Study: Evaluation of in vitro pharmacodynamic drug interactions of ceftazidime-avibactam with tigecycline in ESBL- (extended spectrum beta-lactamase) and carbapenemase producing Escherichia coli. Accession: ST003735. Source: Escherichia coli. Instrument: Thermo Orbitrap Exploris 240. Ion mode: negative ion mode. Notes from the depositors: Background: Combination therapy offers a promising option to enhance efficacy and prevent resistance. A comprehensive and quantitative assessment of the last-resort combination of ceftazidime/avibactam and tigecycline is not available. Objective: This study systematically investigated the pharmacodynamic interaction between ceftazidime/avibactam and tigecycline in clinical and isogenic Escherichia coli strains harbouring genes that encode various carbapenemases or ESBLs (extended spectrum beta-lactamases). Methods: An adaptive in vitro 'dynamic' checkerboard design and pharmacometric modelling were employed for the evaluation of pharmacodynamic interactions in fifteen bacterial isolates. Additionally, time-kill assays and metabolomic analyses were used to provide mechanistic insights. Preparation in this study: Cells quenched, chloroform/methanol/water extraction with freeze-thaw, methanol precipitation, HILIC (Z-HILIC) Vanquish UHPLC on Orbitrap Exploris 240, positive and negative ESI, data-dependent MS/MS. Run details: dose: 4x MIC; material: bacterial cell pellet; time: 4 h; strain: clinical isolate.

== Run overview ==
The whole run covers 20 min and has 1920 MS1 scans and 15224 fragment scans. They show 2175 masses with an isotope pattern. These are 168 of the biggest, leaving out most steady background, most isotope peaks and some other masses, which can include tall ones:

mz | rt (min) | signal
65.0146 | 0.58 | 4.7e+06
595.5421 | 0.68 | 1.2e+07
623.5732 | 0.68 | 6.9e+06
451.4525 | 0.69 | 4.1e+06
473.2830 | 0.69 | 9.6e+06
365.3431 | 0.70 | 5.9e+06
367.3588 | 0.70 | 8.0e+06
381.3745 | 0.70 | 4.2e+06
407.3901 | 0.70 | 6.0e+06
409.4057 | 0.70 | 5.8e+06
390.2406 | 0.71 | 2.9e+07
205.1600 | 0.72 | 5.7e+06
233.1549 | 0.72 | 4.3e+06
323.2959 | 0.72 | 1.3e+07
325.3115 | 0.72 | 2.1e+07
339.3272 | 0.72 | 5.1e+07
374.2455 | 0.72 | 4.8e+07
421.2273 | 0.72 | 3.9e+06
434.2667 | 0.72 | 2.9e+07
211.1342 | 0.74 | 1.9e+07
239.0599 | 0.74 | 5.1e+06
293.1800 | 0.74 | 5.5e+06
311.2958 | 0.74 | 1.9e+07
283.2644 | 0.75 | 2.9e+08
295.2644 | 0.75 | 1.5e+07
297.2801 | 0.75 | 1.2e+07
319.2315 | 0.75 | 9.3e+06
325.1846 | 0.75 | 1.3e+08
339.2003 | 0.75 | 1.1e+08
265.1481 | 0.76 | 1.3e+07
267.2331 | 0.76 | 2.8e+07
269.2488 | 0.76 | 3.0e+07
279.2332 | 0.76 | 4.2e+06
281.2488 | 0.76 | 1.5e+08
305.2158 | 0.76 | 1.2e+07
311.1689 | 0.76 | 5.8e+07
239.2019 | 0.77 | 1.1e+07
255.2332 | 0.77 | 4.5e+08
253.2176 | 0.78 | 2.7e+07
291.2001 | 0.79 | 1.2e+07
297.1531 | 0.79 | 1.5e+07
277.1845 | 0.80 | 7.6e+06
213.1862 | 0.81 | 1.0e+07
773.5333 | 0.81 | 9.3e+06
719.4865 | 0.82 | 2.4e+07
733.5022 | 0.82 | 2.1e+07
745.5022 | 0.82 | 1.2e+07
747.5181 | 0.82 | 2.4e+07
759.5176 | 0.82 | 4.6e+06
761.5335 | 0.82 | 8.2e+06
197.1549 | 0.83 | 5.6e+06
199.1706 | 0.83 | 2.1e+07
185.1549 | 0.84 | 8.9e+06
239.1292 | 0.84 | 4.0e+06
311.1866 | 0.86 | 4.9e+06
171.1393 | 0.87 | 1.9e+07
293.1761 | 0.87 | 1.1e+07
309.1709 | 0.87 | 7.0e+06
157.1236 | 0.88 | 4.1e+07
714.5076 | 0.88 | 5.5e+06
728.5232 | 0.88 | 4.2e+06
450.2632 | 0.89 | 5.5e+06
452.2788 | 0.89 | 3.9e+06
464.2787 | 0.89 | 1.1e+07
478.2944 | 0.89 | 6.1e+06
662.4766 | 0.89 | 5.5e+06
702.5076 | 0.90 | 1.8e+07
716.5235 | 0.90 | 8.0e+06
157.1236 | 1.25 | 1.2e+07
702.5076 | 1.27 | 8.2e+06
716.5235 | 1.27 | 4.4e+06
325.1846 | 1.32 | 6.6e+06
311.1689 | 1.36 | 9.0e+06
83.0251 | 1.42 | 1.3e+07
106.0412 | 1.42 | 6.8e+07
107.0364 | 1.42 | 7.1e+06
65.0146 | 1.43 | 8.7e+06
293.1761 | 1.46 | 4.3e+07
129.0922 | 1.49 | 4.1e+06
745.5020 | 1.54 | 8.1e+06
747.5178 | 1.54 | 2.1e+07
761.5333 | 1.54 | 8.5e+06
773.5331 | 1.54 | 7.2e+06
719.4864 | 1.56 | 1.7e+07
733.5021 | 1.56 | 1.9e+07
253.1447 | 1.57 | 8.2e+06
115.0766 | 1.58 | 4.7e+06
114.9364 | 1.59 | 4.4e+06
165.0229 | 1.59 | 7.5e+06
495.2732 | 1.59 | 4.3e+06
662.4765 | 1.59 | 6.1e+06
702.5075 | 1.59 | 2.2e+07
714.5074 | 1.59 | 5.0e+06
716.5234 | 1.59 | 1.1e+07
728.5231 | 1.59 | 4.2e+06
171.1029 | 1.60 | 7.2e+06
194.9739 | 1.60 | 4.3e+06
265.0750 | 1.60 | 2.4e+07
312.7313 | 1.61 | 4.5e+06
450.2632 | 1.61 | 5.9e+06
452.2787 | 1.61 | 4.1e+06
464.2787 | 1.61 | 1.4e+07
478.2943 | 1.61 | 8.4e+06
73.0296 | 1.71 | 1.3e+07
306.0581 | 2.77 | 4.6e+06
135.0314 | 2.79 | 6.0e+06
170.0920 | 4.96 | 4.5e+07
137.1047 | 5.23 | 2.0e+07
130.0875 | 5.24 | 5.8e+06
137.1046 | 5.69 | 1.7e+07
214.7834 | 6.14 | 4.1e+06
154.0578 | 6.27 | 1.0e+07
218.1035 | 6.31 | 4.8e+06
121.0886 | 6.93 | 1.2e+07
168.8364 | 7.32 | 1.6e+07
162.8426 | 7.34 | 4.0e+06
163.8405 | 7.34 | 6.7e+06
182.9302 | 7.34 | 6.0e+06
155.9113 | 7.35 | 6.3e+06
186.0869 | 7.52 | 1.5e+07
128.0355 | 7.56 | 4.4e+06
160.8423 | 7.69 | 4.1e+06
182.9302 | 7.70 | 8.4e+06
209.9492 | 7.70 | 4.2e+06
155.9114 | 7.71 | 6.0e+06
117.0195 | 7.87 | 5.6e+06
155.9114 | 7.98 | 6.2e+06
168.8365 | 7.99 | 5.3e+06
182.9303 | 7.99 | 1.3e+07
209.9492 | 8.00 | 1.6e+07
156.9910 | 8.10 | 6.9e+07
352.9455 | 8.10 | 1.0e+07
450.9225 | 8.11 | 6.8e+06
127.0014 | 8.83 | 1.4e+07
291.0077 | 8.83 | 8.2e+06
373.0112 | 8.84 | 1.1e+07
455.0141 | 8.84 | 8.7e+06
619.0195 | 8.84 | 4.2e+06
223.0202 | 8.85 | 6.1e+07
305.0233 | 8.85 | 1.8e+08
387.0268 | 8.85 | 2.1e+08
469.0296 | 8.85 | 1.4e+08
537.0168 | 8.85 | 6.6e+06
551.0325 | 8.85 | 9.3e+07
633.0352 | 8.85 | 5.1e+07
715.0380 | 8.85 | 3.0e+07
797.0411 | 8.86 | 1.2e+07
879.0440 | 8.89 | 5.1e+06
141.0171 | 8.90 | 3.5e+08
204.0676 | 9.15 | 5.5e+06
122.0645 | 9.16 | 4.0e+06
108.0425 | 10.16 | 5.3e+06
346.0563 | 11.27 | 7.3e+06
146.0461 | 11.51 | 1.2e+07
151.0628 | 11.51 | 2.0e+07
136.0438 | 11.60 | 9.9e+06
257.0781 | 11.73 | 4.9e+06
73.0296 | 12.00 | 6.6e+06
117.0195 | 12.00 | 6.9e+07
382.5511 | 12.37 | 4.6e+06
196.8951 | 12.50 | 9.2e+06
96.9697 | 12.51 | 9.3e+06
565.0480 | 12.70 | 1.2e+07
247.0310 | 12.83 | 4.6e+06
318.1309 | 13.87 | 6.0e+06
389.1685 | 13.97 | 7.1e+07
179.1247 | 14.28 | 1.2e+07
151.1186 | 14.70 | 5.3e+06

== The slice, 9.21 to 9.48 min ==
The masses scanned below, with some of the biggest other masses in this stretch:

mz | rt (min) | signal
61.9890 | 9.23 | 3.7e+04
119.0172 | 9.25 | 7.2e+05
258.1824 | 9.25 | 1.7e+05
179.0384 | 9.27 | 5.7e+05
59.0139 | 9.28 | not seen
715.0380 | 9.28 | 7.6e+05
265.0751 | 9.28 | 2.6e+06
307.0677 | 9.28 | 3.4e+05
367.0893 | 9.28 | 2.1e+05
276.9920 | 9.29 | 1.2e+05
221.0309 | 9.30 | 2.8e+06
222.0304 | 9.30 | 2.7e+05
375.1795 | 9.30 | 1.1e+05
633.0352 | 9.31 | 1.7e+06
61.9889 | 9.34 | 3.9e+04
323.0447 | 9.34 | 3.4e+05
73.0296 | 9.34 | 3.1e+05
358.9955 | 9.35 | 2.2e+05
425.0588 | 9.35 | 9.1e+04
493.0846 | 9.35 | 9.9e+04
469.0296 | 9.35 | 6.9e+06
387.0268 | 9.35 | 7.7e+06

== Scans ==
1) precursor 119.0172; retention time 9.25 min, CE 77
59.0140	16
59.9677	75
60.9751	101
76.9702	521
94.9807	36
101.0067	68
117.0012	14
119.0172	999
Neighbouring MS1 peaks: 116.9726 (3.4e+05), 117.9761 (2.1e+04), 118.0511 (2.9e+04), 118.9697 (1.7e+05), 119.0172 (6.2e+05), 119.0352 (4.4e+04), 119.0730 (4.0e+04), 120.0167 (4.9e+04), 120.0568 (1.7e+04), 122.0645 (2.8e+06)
Best ion formula, uncertain: C4H7O2S-.
Peaks: 119.0172: C4H7O2S- (precursor); 101.0067: C4H5OS- loss of H2O; 76.9702: CHO2S- loss of C3H6; 60.9751: CHOS- loss of C3H6O

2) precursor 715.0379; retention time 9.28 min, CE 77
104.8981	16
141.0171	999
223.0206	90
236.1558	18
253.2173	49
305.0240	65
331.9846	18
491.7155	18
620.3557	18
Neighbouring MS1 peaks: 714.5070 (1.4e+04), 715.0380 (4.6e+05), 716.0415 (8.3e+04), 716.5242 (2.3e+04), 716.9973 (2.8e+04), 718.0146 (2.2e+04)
Likely salt cluster ion: C18H27O18Na8-.

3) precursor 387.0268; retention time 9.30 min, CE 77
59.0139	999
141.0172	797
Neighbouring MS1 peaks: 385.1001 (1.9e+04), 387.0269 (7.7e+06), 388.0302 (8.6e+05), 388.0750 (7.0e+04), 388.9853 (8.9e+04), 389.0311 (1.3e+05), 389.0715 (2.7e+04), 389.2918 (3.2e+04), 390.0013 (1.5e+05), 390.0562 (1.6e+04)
Likely salt cluster ion: C10H15O10Na4-.

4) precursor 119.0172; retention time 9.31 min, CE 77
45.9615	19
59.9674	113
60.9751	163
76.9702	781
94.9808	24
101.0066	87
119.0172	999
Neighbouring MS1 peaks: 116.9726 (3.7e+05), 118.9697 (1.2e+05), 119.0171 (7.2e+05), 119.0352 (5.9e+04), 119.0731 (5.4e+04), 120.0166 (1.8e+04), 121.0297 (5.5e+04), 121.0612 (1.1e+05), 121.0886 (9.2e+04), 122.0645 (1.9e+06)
Best ion formula, uncertain: C4H7O2S-. Likely class: Sulfonyls.
Peaks: 119.0172: C4H7O2S- (precursor); 101.0066: C4H5OS- loss of H2O; 76.9702: CHO2S- loss of C3H6; 60.9751: CHOS- loss of C3H6O

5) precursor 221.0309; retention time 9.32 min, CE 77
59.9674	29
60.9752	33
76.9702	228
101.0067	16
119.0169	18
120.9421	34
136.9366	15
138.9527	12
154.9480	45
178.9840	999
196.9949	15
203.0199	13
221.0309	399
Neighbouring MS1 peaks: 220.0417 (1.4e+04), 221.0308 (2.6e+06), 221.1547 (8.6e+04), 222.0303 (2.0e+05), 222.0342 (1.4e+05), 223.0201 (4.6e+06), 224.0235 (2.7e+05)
Likely inorganic or metal-containing ion.

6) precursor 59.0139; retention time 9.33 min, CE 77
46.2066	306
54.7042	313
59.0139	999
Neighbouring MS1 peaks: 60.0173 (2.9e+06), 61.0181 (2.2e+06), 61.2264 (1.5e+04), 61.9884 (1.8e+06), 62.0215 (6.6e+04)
Ion formula C2H3O2-; adduct and structure open. A better scan would help confirm this.

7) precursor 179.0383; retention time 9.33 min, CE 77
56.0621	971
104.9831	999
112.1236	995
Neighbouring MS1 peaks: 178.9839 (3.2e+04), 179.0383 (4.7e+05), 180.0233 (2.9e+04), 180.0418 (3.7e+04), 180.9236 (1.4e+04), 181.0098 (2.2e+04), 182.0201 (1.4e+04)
Best ion formula, uncertain: C6H11O4S-. A better scan would help confirm this.

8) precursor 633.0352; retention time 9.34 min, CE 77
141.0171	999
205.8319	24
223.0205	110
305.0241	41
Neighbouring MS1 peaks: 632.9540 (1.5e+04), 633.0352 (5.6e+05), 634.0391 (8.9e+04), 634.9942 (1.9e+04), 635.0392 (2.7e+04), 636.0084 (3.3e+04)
Likely salt cluster ion: C16H24O16Na7-.

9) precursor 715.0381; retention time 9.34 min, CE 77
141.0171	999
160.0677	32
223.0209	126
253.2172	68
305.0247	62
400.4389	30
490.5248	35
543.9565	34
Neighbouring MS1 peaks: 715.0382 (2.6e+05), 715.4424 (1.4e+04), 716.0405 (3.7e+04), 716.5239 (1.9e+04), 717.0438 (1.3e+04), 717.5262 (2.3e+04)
Likely salt cluster ion: C18H27O18Na8-.

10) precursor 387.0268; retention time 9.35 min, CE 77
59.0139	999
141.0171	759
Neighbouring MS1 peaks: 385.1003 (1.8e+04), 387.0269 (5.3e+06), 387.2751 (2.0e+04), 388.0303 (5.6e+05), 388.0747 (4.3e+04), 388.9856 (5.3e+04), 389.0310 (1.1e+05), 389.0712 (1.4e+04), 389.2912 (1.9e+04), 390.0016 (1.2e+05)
Likely salt cluster ion: C10H15O10Na4-.

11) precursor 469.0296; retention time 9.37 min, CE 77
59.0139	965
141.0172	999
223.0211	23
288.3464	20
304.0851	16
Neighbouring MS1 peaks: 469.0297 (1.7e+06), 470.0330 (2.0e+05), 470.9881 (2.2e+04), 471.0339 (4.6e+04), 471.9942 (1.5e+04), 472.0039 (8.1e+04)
Likely salt cluster ion: C12H18O12Na5-.

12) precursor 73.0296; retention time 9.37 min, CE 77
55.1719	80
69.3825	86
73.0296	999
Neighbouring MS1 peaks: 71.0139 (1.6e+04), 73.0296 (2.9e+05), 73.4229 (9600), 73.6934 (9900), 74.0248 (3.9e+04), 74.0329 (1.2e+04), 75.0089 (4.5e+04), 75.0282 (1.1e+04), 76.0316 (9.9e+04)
Best ion formula, uncertain: C3H5O2-. A better scan would help confirm this.

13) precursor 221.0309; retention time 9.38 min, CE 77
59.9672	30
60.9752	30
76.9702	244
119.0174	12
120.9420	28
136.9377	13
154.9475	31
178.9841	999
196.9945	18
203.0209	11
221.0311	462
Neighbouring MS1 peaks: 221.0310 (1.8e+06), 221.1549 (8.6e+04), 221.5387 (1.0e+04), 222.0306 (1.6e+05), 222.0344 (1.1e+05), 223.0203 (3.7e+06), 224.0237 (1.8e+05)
Likely inorganic or metal-containing ion.

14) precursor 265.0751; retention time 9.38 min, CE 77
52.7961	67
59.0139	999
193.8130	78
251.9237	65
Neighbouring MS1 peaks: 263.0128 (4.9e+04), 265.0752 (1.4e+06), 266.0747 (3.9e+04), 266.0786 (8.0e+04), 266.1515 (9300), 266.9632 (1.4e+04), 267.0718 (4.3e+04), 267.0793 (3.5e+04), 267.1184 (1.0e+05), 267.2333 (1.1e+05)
Best ion formula, uncertain: C10H17O6S-.
Peaks: 59.0139: C2H3O2-

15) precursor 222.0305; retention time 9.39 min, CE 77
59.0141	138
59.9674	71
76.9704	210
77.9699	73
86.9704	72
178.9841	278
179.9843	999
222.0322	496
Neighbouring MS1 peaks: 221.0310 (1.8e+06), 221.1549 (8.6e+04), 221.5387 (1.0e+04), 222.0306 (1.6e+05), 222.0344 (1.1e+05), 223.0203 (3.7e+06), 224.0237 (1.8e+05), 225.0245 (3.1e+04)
Likely inorganic or metal-containing ion.

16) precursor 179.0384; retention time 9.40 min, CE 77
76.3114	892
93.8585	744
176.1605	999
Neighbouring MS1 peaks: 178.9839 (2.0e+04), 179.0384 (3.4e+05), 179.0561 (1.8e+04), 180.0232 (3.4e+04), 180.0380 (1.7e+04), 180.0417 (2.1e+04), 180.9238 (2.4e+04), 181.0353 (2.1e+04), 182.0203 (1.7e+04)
Best ion formula, uncertain: C6H11O4S-. A better scan would help confirm this. Much of the strong signal is not assigned to this ion.

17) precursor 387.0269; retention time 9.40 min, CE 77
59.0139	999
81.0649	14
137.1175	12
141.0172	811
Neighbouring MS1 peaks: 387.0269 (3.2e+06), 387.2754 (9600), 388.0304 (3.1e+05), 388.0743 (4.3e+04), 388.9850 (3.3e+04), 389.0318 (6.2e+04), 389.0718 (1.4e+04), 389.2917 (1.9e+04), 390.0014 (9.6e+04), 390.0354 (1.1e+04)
Likely salt cluster ion: C10H15O10Na4-. A better scan would help confirm this.

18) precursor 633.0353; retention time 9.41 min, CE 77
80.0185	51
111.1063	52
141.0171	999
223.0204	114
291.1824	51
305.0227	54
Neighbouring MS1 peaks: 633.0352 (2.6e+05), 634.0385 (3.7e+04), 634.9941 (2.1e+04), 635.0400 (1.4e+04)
Likely salt cluster ion: C16H24O16Na7-.

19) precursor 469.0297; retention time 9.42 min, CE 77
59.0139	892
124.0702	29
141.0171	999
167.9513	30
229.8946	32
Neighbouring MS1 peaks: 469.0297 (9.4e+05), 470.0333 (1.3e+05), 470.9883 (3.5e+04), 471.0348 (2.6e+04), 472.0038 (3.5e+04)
Likely salt cluster ion: C12H18O12Na5-. A better scan would help confirm this.

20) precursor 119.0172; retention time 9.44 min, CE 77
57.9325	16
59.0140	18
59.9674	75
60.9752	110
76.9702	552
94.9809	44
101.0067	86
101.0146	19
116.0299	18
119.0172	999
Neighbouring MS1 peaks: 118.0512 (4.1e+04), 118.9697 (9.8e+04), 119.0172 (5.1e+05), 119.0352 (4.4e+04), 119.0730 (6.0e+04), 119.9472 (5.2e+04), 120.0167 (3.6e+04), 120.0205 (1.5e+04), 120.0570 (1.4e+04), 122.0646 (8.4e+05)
Best ion formula, uncertain: C4H7O2S-.
Peaks: 119.0172: C4H7O2S- (precursor); 101.0067: C4H5OS- loss of H2O; 76.9702: CHO2S- loss of C3H6; 60.9752: CHOS- loss of C3H6O

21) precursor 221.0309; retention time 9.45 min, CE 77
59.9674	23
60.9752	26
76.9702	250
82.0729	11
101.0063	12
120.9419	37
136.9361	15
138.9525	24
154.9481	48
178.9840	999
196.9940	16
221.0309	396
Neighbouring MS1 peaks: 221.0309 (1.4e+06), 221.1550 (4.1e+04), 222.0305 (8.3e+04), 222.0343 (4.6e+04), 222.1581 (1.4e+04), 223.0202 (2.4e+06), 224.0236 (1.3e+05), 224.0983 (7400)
Likely inorganic or metal-containing ion.

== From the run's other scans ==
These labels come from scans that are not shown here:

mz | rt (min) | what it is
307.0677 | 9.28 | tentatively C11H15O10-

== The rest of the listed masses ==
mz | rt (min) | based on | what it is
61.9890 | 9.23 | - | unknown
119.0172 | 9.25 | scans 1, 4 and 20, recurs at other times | tentatively C4H7O2S- (perhaps background, or a peak's tail)
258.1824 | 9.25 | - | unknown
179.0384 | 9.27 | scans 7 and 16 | tentatively C6H11O4S-
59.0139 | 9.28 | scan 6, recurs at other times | probably C2H3O2- (not in the survey scan, so doubtful) (perhaps background, or a peak's tail)
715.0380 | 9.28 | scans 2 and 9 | probably a salt cluster ion
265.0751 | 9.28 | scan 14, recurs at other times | tentatively C10H17O6S- (perhaps background, or a peak's tail)
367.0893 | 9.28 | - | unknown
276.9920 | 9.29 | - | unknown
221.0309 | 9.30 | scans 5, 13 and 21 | probably an inorganic or metal-containing ion
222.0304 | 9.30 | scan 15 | probably an inorganic or metal-containing ion
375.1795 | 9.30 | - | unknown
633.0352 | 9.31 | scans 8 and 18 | probably a salt cluster ion
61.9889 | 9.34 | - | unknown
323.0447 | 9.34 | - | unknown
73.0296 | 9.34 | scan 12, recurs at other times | tentatively C3H5O2- (perhaps background, or a peak's tail)
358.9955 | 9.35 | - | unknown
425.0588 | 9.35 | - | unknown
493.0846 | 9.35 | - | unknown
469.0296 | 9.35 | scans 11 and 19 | probably a salt cluster ion
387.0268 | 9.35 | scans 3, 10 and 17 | probably a salt cluster ion